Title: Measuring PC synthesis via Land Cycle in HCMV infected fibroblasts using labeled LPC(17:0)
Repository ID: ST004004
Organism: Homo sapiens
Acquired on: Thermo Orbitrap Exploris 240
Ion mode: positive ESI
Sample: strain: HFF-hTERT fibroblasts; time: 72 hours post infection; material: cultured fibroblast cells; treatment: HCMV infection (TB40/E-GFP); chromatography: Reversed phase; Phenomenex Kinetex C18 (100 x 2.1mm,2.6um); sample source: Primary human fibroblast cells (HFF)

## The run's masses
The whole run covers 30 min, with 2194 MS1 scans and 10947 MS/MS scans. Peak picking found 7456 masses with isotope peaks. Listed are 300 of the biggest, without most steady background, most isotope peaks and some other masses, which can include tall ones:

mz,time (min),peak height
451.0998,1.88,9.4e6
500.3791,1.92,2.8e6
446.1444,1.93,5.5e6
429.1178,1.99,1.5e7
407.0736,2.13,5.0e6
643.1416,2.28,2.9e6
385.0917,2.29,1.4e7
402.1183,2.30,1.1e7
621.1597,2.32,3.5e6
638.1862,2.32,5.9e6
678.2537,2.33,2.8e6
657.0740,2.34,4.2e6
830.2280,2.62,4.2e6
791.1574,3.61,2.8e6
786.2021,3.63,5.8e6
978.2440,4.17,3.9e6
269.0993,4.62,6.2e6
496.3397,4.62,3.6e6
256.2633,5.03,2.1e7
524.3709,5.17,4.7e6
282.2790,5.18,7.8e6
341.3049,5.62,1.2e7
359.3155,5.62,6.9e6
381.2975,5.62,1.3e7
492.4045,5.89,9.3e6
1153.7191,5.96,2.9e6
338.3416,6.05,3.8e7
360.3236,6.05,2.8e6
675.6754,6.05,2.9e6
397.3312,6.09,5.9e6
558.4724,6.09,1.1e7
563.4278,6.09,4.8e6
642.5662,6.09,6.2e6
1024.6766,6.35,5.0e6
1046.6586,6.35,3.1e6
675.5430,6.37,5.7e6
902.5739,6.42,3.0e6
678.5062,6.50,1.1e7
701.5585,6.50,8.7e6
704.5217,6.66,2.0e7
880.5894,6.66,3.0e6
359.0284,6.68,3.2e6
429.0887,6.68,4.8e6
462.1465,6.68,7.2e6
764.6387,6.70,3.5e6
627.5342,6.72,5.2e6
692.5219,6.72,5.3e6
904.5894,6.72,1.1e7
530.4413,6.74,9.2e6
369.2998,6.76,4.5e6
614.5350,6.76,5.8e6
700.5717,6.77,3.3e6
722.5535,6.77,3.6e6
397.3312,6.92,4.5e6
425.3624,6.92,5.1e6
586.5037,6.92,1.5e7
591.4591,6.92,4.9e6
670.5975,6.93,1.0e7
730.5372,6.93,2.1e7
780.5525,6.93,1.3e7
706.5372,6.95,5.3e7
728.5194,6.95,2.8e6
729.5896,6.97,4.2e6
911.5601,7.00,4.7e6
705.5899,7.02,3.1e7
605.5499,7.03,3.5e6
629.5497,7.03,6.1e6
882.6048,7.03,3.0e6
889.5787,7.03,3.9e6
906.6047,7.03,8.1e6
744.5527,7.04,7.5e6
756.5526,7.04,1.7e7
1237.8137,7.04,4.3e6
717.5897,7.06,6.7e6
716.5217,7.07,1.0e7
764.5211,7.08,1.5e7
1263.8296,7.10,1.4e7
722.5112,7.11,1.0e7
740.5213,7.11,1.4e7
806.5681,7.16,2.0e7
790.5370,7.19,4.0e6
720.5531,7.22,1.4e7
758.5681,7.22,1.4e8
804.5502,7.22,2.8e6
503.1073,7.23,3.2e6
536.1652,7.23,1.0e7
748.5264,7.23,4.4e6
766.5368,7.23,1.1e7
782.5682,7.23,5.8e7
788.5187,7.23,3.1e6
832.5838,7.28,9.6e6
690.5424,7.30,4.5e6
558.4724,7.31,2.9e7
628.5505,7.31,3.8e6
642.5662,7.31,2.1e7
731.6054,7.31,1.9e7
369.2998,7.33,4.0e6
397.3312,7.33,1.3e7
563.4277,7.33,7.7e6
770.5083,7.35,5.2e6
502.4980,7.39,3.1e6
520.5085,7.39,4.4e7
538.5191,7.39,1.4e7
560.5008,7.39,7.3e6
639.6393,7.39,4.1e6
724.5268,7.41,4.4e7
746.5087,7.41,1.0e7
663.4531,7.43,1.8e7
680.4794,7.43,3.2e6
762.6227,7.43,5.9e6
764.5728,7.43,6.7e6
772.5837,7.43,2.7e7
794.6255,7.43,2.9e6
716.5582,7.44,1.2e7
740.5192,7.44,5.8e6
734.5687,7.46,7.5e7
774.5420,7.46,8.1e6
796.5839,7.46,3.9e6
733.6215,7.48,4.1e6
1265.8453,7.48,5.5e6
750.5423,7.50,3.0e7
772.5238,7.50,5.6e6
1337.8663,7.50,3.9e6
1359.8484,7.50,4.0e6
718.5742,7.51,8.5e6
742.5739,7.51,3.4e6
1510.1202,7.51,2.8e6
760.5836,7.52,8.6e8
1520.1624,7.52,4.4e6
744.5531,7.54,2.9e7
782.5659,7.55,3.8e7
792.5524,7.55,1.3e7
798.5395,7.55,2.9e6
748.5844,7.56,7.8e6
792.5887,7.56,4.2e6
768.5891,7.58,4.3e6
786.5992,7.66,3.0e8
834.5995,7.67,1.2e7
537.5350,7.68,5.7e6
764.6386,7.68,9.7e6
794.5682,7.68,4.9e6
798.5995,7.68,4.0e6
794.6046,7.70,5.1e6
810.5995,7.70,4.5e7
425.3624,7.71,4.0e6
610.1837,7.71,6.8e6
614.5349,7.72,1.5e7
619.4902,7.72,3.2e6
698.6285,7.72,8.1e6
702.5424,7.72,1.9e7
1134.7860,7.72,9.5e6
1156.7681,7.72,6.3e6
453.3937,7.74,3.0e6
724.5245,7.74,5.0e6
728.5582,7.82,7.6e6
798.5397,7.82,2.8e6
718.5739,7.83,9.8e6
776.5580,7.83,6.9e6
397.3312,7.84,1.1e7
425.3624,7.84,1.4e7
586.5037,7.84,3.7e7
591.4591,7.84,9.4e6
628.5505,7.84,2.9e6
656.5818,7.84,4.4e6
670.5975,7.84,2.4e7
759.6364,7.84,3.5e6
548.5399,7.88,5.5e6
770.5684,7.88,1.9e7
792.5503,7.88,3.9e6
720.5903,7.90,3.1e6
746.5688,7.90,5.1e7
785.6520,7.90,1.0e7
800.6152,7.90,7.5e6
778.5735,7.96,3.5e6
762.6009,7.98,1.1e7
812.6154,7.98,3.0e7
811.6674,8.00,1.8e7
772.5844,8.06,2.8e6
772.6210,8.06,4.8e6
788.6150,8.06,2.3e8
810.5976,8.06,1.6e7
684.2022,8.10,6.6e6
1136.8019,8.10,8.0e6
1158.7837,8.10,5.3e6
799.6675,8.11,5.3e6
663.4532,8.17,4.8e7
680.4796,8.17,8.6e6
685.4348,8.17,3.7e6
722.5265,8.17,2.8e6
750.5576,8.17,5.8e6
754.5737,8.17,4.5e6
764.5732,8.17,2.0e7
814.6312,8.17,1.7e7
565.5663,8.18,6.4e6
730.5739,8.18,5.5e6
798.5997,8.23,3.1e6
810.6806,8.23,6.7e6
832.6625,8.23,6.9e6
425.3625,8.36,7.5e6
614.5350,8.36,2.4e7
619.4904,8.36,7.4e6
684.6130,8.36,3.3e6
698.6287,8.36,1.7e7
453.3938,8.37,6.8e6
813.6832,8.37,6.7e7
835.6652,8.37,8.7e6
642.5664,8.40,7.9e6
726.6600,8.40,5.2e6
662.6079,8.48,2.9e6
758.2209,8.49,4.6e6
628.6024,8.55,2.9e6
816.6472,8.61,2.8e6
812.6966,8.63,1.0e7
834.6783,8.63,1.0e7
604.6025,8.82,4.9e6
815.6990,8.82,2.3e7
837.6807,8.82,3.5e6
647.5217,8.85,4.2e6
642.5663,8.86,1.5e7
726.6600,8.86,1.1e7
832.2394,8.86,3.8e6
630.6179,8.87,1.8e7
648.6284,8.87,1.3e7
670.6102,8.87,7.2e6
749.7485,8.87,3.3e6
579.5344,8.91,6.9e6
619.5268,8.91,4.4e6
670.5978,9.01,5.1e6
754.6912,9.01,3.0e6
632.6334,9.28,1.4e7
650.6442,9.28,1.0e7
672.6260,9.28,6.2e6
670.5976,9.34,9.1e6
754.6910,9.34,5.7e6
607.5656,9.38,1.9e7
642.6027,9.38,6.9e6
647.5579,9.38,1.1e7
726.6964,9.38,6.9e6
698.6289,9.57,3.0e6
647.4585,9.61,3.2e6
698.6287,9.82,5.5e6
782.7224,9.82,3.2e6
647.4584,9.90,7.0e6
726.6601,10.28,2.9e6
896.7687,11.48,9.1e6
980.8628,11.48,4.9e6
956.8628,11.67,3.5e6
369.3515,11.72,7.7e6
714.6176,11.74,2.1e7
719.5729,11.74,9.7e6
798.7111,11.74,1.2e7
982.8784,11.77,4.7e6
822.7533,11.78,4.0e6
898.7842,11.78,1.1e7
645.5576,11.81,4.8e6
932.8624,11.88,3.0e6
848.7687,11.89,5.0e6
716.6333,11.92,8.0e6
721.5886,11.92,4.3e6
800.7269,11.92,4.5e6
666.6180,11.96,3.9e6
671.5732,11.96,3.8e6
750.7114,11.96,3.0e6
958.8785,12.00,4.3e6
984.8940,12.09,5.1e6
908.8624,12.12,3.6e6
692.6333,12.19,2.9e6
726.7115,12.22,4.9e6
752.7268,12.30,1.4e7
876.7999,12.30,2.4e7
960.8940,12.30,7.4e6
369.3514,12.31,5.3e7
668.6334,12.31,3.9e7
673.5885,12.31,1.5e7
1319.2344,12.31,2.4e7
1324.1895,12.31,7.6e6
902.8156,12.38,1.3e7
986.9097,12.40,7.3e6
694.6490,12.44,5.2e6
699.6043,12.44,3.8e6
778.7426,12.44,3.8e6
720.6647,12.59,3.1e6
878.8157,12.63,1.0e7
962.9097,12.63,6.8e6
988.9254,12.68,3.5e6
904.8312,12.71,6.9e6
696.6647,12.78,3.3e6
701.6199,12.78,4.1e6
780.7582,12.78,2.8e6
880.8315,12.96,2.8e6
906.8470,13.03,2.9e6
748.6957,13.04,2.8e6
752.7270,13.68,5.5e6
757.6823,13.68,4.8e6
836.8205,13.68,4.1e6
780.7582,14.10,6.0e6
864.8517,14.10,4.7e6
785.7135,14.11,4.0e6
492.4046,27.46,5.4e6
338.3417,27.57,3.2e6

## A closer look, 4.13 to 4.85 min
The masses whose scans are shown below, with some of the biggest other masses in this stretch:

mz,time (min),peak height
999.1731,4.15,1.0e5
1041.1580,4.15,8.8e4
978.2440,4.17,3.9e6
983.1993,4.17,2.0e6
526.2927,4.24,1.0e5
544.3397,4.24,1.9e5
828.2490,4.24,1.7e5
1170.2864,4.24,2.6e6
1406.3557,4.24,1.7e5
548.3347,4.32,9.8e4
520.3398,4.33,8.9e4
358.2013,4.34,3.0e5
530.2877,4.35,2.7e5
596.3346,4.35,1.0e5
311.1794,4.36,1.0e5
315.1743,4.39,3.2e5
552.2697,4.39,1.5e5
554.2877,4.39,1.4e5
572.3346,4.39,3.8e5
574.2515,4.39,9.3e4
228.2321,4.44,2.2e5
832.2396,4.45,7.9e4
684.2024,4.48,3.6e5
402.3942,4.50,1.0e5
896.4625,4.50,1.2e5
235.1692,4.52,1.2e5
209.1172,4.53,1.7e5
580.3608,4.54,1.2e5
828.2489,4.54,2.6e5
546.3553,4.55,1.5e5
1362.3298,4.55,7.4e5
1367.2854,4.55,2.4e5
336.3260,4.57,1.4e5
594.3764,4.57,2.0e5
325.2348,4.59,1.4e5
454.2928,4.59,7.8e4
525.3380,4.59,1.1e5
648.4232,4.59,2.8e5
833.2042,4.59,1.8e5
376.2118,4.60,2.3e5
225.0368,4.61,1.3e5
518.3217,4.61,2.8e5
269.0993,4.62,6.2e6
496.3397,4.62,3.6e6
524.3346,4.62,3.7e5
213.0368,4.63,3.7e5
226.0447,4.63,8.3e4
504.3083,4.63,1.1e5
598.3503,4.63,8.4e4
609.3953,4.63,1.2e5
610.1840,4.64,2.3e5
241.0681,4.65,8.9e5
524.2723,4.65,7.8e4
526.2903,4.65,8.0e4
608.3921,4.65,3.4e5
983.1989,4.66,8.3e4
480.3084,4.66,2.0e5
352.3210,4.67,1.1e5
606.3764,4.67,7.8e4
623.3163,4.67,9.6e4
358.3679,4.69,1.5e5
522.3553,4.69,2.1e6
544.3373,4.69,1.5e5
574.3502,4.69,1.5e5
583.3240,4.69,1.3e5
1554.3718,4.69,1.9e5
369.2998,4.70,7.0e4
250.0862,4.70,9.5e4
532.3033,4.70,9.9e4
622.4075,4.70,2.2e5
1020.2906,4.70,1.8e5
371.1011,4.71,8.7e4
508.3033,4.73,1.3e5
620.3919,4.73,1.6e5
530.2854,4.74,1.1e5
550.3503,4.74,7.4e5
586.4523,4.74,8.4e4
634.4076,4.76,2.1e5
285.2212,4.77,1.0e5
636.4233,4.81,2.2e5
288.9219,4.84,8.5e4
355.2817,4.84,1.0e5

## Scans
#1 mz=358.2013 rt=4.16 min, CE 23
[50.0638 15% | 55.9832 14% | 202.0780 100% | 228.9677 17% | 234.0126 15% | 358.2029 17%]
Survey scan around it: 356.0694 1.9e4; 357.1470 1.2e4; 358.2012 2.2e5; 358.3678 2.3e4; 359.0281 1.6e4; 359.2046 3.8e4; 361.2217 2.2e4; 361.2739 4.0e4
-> Composition C21H28NO4+; not identified further. This scan alone may not settle the call.

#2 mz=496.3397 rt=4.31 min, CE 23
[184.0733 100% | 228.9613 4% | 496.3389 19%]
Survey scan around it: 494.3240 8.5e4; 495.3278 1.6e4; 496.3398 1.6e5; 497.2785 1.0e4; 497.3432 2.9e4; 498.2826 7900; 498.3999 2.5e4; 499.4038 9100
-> Composition C24H51NO7P+; not identified further. (p = 0.92). Class: Glycerophospholipids.
Annotated peaks:
  184.0733: C5H15NO4P+
  496.3389: C24H51NO7P+ (precursor)

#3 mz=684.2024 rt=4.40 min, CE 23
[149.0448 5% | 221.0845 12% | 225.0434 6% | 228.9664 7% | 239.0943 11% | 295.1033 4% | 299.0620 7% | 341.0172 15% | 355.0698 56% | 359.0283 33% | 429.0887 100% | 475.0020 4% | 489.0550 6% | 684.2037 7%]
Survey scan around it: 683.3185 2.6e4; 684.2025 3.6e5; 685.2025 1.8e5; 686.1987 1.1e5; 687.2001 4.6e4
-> Reads as siloxane background ion. (p = 0.95)

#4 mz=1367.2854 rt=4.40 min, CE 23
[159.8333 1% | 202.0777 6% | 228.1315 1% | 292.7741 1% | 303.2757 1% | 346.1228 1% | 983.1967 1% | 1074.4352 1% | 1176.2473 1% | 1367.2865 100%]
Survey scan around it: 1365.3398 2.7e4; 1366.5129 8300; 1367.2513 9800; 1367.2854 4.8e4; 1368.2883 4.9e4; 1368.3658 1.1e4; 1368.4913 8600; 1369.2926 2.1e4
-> Tentatively O=C1OCCOC(=O)c2ccc(cc2)C(=O)OCCOC(=O)c2ccc(cc2)C(=O)OCCOC(=O)c2ccc(cc2)C(=O)OCCOC(=O)c2ccc(cc2)C(=O)OCCOC(=O)c2ccc(cc2)C(=O)OCCOC(=O)c2ccc(cc2)C(=O)OCCOC(=O)c2ccc1cc2 or a related isomer (C70H56O28, [M+Na]+). This ion alone may not settle the call. (p = 0.50).
Annotated peaks:
  202.0777: C16H10+•
  1367.2865: C70H56NaO28+ (precursor)

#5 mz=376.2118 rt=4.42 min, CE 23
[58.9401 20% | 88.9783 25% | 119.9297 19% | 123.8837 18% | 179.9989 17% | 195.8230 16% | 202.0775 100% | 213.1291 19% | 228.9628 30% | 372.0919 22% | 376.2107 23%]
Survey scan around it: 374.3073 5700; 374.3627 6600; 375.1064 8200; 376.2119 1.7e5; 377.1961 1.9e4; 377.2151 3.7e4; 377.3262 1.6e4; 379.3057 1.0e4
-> Best ion formula, uncertain: C21H30NO5+. This ion alone may not settle the call.

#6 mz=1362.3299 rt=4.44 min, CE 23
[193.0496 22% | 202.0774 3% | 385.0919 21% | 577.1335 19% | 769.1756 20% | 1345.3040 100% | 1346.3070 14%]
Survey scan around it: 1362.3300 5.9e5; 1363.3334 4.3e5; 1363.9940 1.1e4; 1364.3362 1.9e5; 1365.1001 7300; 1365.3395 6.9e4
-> Appears at about the same time as scan 4, and together they fit one molecule, C70H56O28, as [M+Na]+ there and [M+NH4]+ here. Tentatively O=C1OCCOC(=O)c2ccc(cc2)C(=O)OCCOC(=O)c2ccc(cc2)C(=O)OCCOC(=O)c2ccc(cc2)C(=O)OCCOC(=O)c2ccc(cc2)C(=O)OCCOC(=O)c2ccc(cc2)C(=O)OCCOC(=O)c2ccc(cc2)C(=O)OCCOC(=O)c2ccc1cc2 or a related isomer (C70H56O28, [M+NH4]+). (p = 0.51).
Annotated peaks:
  193.0496: C10H9O4+
  385.0919: C20H17O8+
  1345.3040: C70H57O28+ loss of NH3
Candidates for C70H56O28 [M+NH4]+, with the chance of each:
  O=C1OCCOC(=O)c2ccc(cc2)C(=O)OCCOC(=O)c2ccc(cc2)C(=O)OCCOC(=O)c2ccc(cc2)C(=O)OCCOC(=O)c2ccc(cc2)C(=O)OCCOC(=O)c2ccc(cc2)C(=O)OCCOC(=O)c2ccc(cc2)C(=O)OCCOC(=O)c2ccc1cc2: 0.18
  not listed: 0.82

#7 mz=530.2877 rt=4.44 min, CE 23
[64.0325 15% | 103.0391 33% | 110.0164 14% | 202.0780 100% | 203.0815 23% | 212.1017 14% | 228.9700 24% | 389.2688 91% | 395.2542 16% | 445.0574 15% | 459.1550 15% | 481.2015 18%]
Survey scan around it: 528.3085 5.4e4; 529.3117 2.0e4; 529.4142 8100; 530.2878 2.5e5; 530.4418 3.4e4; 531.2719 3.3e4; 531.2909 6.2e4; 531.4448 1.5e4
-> Best ion formula, uncertain: C26H45NO8P+. This scan alone may not settle the call. (p = 0.70).
Annotated peaks:
  103.0391: C4H7O3+
  389.2688: C24H37O4+

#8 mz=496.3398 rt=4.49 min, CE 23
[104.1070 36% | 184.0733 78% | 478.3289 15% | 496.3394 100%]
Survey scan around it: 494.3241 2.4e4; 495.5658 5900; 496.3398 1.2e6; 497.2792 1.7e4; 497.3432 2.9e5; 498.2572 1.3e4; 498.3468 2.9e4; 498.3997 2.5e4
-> Lipid: LPC 16:0 (C24H50NO7P, [M+H]+).
Annotated peaks:
  104.1070: C5H14NO+
  184.0733: C5H15NO4P+
  478.3289: C24H49NO6P+ loss of H2O
  496.3394: C24H51NO7P+ (precursor)

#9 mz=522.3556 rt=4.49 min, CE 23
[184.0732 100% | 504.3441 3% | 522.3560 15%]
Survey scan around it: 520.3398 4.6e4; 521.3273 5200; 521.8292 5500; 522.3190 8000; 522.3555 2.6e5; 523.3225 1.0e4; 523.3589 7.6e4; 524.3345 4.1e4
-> Composition C26H53NO7P+; not identified further. (p = 1.00). Class: Glycerophospholipids.
Annotated peaks:
  184.0732: C5H15NO4P+
  522.3560: C26H53NO7P+ (precursor)

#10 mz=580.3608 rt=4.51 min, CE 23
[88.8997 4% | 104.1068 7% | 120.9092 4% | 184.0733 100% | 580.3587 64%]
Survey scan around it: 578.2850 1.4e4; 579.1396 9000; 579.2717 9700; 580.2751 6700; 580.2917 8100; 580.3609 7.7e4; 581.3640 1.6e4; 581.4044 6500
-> Best ion formula, uncertain: C28H55NO9P+. This scan alone may not settle the call. (p = 0.79).
Annotated peaks:
  104.1068: C5H14NO+
  184.0733: C5H15NO4P+
  580.3587: C28H55NO9P+ (precursor)

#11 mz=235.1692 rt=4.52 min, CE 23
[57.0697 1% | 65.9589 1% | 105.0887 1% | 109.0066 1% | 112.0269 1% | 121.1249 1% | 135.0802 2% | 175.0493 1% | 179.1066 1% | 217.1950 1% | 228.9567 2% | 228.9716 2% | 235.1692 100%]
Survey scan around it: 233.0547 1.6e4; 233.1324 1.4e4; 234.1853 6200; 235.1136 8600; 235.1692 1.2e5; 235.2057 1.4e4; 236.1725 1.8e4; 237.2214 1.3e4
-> Best ion formula, uncertain: C15H23O2+.

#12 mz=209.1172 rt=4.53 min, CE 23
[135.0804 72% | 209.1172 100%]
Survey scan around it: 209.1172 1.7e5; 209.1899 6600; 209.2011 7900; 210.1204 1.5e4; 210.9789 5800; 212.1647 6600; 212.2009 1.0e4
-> Composition C12H17O3+; not identified further. (p = 0.95).
Annotated peaks:
  135.0804: C9H11O+ loss of C3H6O2
  209.1172: C12H17O3+ (precursor)

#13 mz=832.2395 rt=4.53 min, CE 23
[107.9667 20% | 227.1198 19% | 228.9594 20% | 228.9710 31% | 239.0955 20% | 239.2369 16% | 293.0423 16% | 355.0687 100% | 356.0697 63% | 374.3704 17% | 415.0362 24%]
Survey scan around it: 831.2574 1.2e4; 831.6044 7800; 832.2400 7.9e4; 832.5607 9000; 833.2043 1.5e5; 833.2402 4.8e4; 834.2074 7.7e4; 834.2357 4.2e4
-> Reads as siloxane background ion. This scan alone may not settle the call. (p = 0.93)

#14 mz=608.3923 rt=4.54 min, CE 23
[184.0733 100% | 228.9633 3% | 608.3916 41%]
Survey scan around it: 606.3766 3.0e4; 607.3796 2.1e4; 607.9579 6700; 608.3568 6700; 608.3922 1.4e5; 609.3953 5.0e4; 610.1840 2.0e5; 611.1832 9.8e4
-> Tentatively the lipid PC 22:1;O (C30H59NO9P, [M]+). (p = 0.63).
Annotated peaks:
  184.0733: C5H15NO4P+
  608.3916: C30H59NO9P+ (precursor)

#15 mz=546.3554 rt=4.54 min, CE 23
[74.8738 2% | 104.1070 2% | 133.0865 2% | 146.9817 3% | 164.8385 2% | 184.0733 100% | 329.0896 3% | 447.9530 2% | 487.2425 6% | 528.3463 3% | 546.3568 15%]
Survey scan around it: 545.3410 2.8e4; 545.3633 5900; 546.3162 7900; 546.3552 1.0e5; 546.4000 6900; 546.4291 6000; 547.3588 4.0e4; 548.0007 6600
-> Best ion formula, uncertain: C28H53NO7P+. (p = 0.86). Class: Glycerophospholipids. This scan alone may not settle the call.
Annotated peaks:
  184.0733: C5H15NO4P+
  546.3568: C28H53NO7P+ (precursor)

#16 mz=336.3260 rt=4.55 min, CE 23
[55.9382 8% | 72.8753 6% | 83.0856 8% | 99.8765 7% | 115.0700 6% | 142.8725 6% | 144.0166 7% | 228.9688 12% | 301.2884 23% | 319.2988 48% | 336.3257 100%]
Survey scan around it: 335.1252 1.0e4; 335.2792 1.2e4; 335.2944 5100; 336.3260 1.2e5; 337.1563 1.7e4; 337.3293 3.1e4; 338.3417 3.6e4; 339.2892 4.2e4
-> Best ion formula, uncertain: C22H42NO+. (p = 0.71).
Annotated peaks:
  83.0856: C6H11+
  301.2884: C22H37+ loss of H2O + NH3
  319.2988: C22H39O+ loss of NH3
  336.3257: C22H42NO+ (precursor)

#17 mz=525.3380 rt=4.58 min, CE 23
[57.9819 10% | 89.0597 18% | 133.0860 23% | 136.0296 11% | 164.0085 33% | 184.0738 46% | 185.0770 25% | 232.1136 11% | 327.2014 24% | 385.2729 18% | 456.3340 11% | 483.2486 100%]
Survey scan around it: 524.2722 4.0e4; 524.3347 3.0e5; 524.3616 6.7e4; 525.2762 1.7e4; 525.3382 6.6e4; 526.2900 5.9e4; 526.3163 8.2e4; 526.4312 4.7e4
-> Best ion formula, uncertain: C25H51NO8P+. The selected precursor is its M+1 isotope peak.

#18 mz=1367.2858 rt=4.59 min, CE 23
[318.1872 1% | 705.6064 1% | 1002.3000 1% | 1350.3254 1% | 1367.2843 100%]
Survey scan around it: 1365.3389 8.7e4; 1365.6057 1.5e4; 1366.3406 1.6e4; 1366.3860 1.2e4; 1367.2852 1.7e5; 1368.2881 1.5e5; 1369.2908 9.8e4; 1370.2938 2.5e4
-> Best ion formula, uncertain: C70H56NaO28+. This ion alone may not settle the call.

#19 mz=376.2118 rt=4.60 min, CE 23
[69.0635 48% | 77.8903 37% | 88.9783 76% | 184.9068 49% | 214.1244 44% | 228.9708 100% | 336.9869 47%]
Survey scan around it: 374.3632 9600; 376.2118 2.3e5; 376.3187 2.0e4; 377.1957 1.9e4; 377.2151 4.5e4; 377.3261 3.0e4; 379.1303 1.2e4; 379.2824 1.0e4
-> Best ion formula, uncertain: C21H30NO5+. This scan alone may not settle the call.

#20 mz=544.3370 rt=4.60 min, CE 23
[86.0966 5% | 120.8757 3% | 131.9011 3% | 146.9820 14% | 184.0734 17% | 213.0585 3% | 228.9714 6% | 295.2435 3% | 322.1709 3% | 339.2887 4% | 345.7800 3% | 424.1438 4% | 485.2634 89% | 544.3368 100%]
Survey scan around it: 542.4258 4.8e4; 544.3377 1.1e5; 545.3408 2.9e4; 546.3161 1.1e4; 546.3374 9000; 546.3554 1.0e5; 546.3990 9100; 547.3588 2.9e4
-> C26H52NNaO7P+; most likely C26H52NO7P as [M+Na]+. No structure assigned. (p = 0.90). Class: Glycerophospholipids.
Annotated peaks:
  86.0966: C5H12N+
  146.9820: C2H5NaO4P+
  339.2887: C21H39O3+
  485.2634: C23H43NaO7P+ loss of C3H9N
  544.3368: C26H52NNaO7P+ (precursor)

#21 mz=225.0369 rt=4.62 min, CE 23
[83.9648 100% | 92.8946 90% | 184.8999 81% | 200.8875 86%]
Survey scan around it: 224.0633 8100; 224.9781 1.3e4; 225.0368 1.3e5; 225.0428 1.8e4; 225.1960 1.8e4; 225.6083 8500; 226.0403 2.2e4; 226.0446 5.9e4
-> Reads as inorganic or metal-containing ion. (p = 0.65)

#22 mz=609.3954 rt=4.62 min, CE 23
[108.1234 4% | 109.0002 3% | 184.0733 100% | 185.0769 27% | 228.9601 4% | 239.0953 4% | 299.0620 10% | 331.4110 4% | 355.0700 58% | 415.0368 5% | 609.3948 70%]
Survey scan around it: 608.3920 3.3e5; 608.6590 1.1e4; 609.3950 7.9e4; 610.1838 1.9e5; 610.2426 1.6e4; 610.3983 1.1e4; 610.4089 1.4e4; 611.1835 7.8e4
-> Reads as siloxane background ion. (p = 0.95)

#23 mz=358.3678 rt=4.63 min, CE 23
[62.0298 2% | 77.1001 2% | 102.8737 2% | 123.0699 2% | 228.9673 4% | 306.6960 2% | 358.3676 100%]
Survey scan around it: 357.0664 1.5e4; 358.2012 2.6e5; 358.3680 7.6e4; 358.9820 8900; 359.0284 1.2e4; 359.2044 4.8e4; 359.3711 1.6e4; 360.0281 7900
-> Best ion formula, uncertain: C22H48NO2+. The spectrum may be mixed.

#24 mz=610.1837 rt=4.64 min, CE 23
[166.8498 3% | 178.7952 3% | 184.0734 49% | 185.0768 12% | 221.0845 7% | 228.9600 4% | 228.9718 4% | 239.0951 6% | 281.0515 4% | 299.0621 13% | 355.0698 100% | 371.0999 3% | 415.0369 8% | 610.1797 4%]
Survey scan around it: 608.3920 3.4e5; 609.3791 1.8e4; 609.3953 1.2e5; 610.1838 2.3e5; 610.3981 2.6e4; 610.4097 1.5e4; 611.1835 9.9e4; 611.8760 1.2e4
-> Reads as siloxane background ion. This scan alone may not settle the call. (p = 0.93)

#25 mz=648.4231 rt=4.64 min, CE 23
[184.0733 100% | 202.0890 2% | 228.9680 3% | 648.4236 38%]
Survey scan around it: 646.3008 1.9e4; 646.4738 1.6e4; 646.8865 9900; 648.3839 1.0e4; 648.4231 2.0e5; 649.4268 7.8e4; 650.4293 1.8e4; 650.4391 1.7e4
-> Tentatively the lipid PS 27:0 (C33H64NO10P, [M+H-H2O]+). (p = 0.54).
Annotated peaks:
  184.0733: C5H15NO4P+
  648.4236: C33H63NO9P+ (precursor)

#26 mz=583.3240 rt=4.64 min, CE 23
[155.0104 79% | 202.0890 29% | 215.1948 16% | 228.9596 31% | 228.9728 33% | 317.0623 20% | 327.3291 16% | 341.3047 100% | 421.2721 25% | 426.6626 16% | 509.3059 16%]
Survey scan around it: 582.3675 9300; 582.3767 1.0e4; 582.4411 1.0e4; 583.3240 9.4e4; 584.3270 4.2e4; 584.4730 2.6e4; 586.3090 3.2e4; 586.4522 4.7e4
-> Best ion formula, uncertain: C32H48NaO8+. (p = 0.74).
Annotated peaks:
  317.0623: C14H14NaO7+
  341.3047: C21H41O3+
  421.2721: C26H38NaO3+

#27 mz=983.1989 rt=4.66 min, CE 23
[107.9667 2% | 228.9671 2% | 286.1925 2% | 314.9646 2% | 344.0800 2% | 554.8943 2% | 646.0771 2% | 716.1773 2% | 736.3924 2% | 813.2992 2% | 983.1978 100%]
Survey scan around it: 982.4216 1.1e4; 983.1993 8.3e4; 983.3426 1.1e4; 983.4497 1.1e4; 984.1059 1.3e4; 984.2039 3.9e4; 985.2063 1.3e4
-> Composition C50H40NaO20+; not identified further. This ion alone may not settle the call.

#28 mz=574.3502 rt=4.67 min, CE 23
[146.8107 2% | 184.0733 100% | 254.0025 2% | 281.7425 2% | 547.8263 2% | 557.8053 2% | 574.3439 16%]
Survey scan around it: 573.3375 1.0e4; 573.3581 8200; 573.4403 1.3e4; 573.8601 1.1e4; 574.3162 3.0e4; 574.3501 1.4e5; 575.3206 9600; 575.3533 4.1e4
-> Best ion formula, uncertain: C29H53NO8P+.
Annotated peaks:
  184.0733: C5H15NO4P+
  574.3439: C29H53NO8P+ (precursor)

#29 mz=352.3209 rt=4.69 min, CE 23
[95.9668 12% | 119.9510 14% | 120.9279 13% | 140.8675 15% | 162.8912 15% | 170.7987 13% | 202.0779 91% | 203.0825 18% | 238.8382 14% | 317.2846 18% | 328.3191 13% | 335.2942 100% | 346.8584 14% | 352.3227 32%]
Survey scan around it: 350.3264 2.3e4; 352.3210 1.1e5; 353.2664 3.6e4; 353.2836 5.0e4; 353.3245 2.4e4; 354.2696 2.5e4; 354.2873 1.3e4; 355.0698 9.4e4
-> Best ion formula, uncertain: C22H42NO2+. Some main peaks are unassigned, so the spectrum may be mixed.

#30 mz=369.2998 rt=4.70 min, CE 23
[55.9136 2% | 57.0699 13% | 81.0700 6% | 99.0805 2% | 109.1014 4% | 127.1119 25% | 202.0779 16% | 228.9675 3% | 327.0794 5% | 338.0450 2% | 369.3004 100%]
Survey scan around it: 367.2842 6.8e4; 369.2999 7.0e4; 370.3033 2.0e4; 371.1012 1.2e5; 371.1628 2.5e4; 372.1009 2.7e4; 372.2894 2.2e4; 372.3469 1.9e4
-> Composition C22H41O4+; not identified further. (p = 1.00). Class: Fatty Acyls. Possibly formed in the source.
Annotated peaks:
  57.0699: C4H9+
  81.0700: C6H9+
  99.0805: C6H11O+
  109.1014: C8H13+
  127.1119: C8H15O+
  369.3004: C22H41O4+ (precursor)

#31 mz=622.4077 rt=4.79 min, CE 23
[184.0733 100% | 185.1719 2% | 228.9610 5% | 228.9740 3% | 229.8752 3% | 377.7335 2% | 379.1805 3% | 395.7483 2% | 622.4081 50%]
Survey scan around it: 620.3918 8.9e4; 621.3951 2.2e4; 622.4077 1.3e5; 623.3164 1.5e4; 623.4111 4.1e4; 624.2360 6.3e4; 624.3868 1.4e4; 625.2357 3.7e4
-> Probably PC 23:1;O, C31H60NO9P, as [M+H]+. (p = 0.72).
Annotated peaks:
  184.0733: C5H15NO4P+
  622.4081: C31H61NO9P+ (precursor)

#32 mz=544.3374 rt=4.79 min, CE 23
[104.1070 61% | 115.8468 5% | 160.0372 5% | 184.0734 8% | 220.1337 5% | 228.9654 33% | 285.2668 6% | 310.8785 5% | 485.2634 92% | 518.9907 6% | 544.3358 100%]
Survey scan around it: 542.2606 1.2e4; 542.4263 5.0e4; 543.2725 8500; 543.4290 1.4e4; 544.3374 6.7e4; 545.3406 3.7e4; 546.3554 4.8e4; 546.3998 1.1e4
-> Probably LPC 18:1, C26H52NO7P, as [M+Na]+. (p = 0.78).
Annotated peaks:
  104.1070: C5H14NO+
  220.1337: C13H18NO2+
  485.2634: C23H43NaO7P+ loss of C3H9N
  544.3358: C26H52NNaO7P+ (precursor)

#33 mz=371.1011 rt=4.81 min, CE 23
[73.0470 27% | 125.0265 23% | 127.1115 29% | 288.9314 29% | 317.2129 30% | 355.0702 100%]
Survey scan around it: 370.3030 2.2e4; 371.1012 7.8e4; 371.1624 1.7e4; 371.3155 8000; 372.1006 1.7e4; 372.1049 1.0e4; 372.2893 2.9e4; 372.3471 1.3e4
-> Reads as siloxane background ion. This scan alone may not settle the call. (p = 0.93)

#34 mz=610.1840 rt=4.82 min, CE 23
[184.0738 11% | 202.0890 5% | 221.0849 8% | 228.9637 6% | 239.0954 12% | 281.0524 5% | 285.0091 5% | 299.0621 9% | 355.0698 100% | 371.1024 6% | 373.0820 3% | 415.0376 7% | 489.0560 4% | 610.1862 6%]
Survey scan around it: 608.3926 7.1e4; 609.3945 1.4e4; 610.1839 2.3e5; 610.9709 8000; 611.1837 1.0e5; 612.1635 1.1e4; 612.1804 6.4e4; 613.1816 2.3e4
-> Reads as siloxane background ion. (p = 0.95)

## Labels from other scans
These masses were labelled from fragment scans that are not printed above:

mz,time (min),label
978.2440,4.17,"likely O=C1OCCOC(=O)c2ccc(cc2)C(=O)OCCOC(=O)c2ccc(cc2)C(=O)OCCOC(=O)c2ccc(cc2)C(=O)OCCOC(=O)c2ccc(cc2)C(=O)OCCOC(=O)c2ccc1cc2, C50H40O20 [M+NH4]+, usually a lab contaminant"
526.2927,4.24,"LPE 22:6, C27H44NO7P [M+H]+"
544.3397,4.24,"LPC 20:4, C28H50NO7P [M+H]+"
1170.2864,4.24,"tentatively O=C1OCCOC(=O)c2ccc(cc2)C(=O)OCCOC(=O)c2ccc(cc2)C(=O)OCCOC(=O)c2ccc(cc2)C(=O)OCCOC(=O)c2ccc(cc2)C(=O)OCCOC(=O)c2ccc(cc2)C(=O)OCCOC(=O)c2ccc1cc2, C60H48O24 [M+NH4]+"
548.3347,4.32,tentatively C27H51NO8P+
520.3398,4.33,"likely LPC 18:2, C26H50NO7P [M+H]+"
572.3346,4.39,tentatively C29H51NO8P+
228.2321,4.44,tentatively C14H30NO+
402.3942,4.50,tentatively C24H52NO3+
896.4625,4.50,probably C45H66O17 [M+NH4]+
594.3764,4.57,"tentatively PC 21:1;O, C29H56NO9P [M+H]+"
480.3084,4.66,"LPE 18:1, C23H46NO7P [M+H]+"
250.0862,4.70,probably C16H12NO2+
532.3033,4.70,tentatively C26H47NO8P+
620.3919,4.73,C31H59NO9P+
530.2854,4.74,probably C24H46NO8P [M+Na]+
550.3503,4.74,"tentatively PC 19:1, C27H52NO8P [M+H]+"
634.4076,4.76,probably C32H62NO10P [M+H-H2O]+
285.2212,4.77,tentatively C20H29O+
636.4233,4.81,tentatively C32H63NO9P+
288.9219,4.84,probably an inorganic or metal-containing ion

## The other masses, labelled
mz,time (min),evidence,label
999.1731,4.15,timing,"probably [M+K]+ of the molecule that gives 978.2440 (C50H40O20), usually a lab contaminant"
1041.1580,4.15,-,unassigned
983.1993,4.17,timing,"probably [M+Na]+ of the molecule that gives 978.2440 (C50H40O20), usually a lab contaminant"
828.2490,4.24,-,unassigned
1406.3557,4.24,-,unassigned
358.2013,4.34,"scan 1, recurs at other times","probably C21H28NO4+ (perhaps background, or a peak's tail)"
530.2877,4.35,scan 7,"tentatively C26H45NO8P+, which with 552.2697 and 574.2515 fits [M+H]+ of C26H44NO8P"
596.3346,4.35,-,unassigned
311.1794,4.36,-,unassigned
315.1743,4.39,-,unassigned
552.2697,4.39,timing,probably [M+Na]+ of the molecule that gives 530.2877 (tentatively C26H44NO8P)
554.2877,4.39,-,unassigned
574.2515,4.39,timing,probably [M+2Na-H]+ of the molecule that gives 530.2877 (tentatively C26H44NO8P)
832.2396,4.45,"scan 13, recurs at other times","probably a siloxane background ion (perhaps background, or a peak's tail)"
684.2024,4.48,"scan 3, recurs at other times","probably a siloxane background ion (perhaps background, or a peak's tail)"
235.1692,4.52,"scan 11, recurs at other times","tentatively C15H23O2+ (perhaps background, or a peak's tail)"
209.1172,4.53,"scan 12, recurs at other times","C12H17O3+ (perhaps background, or a peak's tail)"
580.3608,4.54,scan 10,tentatively C28H55NO9P+
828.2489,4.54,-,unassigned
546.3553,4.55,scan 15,tentatively C28H53NO7P+
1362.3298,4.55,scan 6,"tentatively O=C1OCCOC(=O)c2ccc(cc2)C(=O)OCCOC(=O)c2ccc(cc2)C(=O)OCCOC(=O)c2ccc(cc2)C(=O)OCCOC(=O)c2ccc(cc2)C(=O)OCCOC(=O)c2ccc(cc2)C(=O)OCCOC(=O)c2ccc(cc2)C(=O)OCCOC(=O)c2ccc1cc2 or an isomer, C70H56O28 [M+NH4]+"
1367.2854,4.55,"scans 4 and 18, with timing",probably [M+Na]+ of the molecule that gives 1362.3298 (C70H56O28)
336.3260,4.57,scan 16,tentatively C22H42NO+
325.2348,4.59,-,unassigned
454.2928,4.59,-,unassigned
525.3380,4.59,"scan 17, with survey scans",probably an isotope peak of 524.3346
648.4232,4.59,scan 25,"tentatively PS 27:0, C33H64NO10P [M+H-H2O]+"
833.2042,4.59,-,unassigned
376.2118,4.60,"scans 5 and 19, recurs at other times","tentatively C21H30NO5+ (perhaps background, or a peak's tail)"
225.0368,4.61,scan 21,probably an inorganic or metal-containing ion
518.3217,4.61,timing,probably [M+Na]+ of the molecule that gives 496.3397 (LPC 16:0)
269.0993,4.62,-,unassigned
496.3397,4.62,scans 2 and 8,"LPC 16:0, C24H50NO7P [M+H]+"
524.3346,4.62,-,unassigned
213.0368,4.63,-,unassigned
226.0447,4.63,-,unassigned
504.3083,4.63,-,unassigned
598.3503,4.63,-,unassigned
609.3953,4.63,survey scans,probably an isotope peak of 608.3921
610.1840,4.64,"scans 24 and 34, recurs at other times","probably a siloxane background ion (perhaps background, or a peak's tail)"
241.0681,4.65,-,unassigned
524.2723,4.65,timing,probably [M+2Na-H]+ of the molecule that gives 480.3084 (LPE 18:1)
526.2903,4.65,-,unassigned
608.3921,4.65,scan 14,"tentatively PC 22:1;O, C30H59NO9P [M]+"
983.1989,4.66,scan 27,probably C50H40NaO20+
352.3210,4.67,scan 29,tentatively C22H42NO2+ (the spectrum may be mixed)
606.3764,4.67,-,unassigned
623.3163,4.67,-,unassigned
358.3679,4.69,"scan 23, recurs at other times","tentatively C22H48NO2+ (the spectrum may be mixed) (perhaps background, or a peak's tail)"
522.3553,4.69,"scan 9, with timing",probably [M+H]+ of the molecule that gives 544.3373 (likely LPC 18:1)
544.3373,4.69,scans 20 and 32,"likely LPC 18:1, C26H52NO7P [M+Na]+"
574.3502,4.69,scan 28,tentatively C29H53NO8P+
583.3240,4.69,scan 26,tentatively C32H48NaO8+
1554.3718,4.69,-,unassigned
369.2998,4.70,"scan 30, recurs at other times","C22H41O4+ (perhaps background, or a peak's tail)"
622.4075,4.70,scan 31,"likely PC 23:1;O, C31H60NO9P [M+H]+"
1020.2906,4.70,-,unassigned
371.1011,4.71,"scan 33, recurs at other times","probably a siloxane background ion (perhaps background, or a peak's tail)"
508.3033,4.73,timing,probably [M+H]+ of the molecule that gives 530.2854 (C24H46NO8P)
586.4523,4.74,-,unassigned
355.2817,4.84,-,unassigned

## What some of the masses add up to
- At 4.17 min, 3 masses probably come from one molecule, likely O=C1OCCOC(=O)c2ccc(cc2)C(=O)OCCOC(=O)c2ccc(cc2)C(=O)OCCOC(=O)c2ccc(cc2)C(=O)OCCOC(=O)c2ccc(cc2)C(=O)OCCOC(=O)c2ccc1cc2 (C50H40O20), usually a lab contaminant: 978.2440 [M+NH4]+, 983.1993 [M+Na]+ and 999.1731 [M+K]+.
- At 4.35 min, 3 masses probably come from one molecule, C26H44NO8P: 530.2877 [M+H]+, 552.2697 [M+Na]+ and 574.2515 [M+2Na-H]+.
- At 4.55 min, 2 masses probably come from one molecule, tentatively O=C1OCCOC(=O)c2ccc(cc2)C(=O)OCCOC(=O)c2ccc(cc2)C(=O)OCCOC(=O)c2ccc(cc2)C(=O)OCCOC(=O)c2ccc(cc2)C(=O)OCCOC(=O)c2ccc(cc2)C(=O)OCCOC(=O)c2ccc(cc2)C(=O)OCCOC(=O)c2ccc1cc2 or an isomer (C70H56O28): 1362.3298 [M+NH4]+ and 1367.2854 [M+Na]+.
- At 4.62 min, 2 masses probably come from one molecule, LPC 16:0 (C24H50NO7P): 496.3397 [M+H]+ and 518.3217 [M+Na]+.
- At 4.66 min, 2 masses probably come from one molecule, LPE 18:1 (C23H46NO7P): 480.3084 [M+H]+ and 524.2723 [M+2Na-H]+.
- At 4.69 min, 2 masses probably come from one molecule, likely LPC 18:1 (C26H52NO7P): 544.3373 [M+Na]+ and 522.3553 [M+H]+.
- At 4.74 min, 2 masses probably come from one molecule, C24H46NO8P: 530.2854 [M+Na]+ and 508.3033 [M+H]+.